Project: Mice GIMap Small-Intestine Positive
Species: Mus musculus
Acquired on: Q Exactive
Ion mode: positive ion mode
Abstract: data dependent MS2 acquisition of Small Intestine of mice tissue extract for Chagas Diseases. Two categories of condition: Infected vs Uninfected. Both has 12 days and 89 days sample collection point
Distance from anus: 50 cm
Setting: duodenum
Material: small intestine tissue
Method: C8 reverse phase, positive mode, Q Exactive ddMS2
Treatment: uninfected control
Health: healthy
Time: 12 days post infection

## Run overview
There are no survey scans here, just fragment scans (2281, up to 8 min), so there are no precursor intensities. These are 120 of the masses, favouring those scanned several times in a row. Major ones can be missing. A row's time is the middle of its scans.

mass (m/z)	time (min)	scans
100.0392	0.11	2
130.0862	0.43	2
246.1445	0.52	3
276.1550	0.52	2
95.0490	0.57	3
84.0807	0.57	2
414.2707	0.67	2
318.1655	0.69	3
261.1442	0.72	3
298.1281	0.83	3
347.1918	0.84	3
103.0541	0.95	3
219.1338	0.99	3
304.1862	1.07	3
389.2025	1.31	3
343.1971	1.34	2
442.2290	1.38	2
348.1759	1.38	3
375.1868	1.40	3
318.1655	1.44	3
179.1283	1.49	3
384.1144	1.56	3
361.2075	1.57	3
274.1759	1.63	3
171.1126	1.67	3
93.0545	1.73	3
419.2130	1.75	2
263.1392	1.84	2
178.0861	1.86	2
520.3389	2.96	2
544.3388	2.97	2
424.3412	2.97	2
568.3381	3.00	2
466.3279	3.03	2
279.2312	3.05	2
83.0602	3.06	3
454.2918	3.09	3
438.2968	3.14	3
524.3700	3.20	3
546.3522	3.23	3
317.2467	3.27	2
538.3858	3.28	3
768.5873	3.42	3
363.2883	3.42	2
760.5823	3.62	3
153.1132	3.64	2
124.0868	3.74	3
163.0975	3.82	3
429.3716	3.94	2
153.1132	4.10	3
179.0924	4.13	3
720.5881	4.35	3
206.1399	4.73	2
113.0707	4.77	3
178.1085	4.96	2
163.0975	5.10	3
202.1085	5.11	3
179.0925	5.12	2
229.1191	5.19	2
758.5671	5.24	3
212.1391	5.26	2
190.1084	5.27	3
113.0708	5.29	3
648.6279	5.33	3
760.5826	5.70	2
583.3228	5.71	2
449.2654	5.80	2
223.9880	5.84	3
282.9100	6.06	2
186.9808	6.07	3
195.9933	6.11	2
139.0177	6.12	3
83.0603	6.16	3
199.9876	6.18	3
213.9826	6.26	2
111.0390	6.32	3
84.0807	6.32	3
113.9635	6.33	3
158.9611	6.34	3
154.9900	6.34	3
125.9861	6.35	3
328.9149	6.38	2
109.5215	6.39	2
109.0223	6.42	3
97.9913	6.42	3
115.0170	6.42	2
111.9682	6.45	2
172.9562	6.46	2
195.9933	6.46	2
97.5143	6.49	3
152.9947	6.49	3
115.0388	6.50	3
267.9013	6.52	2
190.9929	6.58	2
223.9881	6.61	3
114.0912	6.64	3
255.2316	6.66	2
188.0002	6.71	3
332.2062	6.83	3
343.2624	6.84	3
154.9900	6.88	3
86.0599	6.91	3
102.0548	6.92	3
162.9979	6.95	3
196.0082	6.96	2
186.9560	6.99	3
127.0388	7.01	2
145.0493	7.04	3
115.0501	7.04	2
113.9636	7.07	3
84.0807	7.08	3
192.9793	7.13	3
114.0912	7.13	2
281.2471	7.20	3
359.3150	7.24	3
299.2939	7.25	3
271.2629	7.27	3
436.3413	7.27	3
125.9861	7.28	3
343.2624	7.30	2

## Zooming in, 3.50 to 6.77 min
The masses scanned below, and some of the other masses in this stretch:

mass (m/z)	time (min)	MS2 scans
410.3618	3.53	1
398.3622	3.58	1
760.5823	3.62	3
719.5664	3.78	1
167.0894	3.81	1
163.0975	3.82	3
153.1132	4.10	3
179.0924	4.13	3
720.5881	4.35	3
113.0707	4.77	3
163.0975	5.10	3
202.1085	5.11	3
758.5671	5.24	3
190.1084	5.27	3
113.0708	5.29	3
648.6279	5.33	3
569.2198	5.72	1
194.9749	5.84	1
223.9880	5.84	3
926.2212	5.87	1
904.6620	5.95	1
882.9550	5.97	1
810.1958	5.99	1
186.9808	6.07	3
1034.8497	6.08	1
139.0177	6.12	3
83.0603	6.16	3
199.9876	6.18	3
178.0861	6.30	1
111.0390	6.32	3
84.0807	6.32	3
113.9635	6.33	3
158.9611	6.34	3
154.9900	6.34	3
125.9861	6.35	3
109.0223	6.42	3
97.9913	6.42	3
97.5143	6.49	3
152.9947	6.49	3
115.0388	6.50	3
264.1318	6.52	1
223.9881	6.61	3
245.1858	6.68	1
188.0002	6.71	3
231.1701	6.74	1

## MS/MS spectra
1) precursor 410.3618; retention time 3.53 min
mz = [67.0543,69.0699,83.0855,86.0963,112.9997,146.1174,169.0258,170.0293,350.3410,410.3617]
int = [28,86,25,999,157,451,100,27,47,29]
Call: Assigned product ions: 350.3410 C23H44NO+, 146.1174 C7H16NO2+, 86.0963 C5H12N+, 69.0699 C5H9+. C25H48NO3+; most likely C25H47NO3 as [M+H]+. No structure assigned. Estimated probability 0.81. Likely class: Carboxylic acids and derivatives.

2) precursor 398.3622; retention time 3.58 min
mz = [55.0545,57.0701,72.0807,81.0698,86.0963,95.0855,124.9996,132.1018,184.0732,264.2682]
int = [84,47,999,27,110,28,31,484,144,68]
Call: Peaks explained: 132.1018 C6H14NO2+, 86.0963 C5H12N+, 72.0807 C4H10N+, 55.0545 C4H7+. [M+H]+ of C24H47NO3; probably 4-methyl-2-(octadecanoylamino)pentanoic acid, CCCCCCCCCCCCCCCCCC(=O)NC(CC(C)C)C(=O)O or a near isomer. Estimated probability 0.77. Likely class: Carboxylic acids and derivatives.

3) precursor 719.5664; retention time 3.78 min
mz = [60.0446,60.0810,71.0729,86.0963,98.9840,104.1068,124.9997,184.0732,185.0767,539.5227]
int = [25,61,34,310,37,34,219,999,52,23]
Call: Assigned ions: 184.0732 C5H15NO4P+, 124.9997 C2H6O4P+, 86.0963 C5H12N+. C39H80N2O7P+; most likely C39H79N2O7P as [M+H]+. No structure assigned. Estimated probability 0.87.

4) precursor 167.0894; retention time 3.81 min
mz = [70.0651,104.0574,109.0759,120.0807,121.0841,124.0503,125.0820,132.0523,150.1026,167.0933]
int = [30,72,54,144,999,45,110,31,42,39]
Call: Neutral losses: CH2O2 to 121.0841. The ion is C9H12NO2+. The selected precursor is its M+1 isotope peak.

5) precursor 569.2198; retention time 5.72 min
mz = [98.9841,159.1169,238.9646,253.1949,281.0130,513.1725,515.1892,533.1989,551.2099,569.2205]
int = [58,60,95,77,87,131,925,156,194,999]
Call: Neutral losses: H2O to 551.2099, 2 H2O to 533.1989, 3 H2O to 515.1892. Fragments with one fitting formula: 159.1169 C12H15+. Ranked ion formulas (unconfirmed): C31H39O6P2+, score 0.39.

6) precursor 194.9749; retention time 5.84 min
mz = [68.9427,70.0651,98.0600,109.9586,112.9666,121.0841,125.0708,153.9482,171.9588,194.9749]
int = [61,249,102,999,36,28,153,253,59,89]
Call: Reads as inorganic or metal-containing ion. This scan alone may not settle the call. Estimated probability 0.78.

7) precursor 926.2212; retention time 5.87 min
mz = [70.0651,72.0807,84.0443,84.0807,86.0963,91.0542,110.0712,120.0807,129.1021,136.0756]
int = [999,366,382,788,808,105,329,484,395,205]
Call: Fragments with one fitting formula: 129.1021 C6H13N2O+, 120.0807 C8H10N+, 86.0963 C5H12N+, 84.0807 C5H10N+, 70.0651 C4H8N+.

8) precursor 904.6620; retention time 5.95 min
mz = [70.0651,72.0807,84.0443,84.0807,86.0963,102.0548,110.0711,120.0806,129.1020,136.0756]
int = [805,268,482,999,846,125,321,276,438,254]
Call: Fragments with one fitting formula: 129.1020 C6H13N2O+, 86.0963 C5H12N+, 84.0807 C5H10N+, 84.0443 C4H6NO+, 70.0651 C4H8N+.

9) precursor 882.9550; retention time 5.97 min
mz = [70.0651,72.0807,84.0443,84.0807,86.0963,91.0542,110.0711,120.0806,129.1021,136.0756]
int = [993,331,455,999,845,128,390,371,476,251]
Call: Fragments with one fitting formula: 129.1021 C6H13N2O+, 86.0963 C5H12N+, 84.0807 C5H10N+, 84.0443 C4H6NO+, 70.0651 C4H8N+.

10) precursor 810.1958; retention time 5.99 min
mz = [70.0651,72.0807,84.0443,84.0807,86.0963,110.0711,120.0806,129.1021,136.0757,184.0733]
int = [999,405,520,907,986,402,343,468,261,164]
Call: Fragments with one fitting formula: 129.1021 C6H13N2O+, 86.0963 C5H12N+, 84.0807 C5H10N+, 84.0443 C4H6NO+, 70.0651 C4H8N+.

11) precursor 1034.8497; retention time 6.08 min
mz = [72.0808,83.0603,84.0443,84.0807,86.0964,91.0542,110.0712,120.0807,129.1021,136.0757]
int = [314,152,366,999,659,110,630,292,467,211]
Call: Fragments with one fitting formula: 129.1021 C6H13N2O+, 110.0712 C5H8N3+, 86.0964 C5H12N+, 84.0807 C5H10N+, 84.0443 C4H6NO+.

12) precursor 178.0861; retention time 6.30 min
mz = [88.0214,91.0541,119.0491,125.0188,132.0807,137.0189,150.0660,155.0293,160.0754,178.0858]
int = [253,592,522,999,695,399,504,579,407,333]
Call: Neutral losses: H2O to 160.0754, CH2O2 to 132.0807. The ion is C10H12NO2+. This scan alone may not settle the call.

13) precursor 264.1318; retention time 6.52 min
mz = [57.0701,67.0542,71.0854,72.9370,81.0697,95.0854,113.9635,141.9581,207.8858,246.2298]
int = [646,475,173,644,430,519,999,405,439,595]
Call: Ion formula probably C11H19N3NaO3+. This ion alone may not settle the call.

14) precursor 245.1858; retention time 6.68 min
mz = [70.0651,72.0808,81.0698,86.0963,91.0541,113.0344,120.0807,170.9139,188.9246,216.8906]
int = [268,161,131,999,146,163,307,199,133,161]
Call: Assigned product ions: 120.0807 C8H10N+, 113.0344 C4H5N2O2+, 91.0541 C7H7+, 86.0963 C5H12N+, 72.0808 C4H10N+, 70.0651 C4H8N+. Tentatively H-Leu-Ile-OH, CCC(C)C(NC(=O)C(N)CC(C)C)C(=O)O or a related isomer (C12H24N2O3, [M+H]+). Estimated probability 0.53.

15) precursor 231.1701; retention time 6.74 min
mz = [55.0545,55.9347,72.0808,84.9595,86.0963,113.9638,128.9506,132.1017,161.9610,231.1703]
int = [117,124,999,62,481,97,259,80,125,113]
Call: Tentatively ValylIsoleucine, CCC(C)C(NC(=O)C(N)C(C)C)C(=O)O or a related isomer (C11H22N2O3, [M+H]+). Estimated probability 0.62. Likely class: Carboxylic acids and derivatives.
Chance of each structure for C11H22N2O3 [M+H]+: ValylIsoleucine, CCC(C)C(NC(=O)C(N)C(C)C)C(=O)O 0.10; Valylleucine, CC(C)CC(NC(=O)C(N)C(C)C)C(=O)O 0.08; none of these 0.82

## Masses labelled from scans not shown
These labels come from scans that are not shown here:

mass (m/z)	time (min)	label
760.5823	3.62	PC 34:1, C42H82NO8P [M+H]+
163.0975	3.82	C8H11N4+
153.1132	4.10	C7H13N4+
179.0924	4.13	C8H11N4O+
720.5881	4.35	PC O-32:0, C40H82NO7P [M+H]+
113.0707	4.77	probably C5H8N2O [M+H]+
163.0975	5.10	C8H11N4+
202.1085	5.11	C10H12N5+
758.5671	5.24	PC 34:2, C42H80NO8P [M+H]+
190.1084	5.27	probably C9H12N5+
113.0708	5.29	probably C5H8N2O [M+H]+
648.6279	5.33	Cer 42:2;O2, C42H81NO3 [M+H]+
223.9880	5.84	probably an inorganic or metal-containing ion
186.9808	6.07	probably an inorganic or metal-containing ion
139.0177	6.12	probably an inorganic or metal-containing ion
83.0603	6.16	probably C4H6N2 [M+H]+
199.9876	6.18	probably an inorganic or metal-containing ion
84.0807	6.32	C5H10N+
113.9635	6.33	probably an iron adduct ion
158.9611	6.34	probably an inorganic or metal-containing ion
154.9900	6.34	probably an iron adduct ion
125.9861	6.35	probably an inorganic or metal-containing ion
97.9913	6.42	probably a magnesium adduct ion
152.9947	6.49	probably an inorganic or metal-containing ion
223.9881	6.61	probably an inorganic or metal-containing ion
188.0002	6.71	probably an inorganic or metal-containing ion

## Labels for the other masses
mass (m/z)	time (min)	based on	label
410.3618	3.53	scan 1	probably C25H47NO3 [M+H]+
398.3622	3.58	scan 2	likely 4-methyl-2-(octadecanoylamino)pentanoic acid or an isomer, C24H47NO3 [M+H]+
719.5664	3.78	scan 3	probably C39H79N2O7P [M+H]+
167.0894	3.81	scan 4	perhaps an isotope peak of C9H12NO2+
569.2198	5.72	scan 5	unknown
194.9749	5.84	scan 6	probably an inorganic or metal-containing ion
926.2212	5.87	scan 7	unknown
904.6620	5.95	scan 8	unknown
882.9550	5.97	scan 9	unknown
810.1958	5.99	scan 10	unknown
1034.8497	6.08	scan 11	unknown
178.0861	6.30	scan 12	probably C10H12NO2+
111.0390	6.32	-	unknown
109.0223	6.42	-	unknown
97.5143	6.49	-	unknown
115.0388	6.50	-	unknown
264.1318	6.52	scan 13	tentatively C11H19N3NaO3+
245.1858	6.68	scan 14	tentatively H-Leu-Ile-OH or an isomer, C12H24N2O3 [M+H]+
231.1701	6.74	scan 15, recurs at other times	tentatively ValylIsoleucine or an isomer, C11H22N2O3 [M+H]+ (perhaps background, or a peak's tail)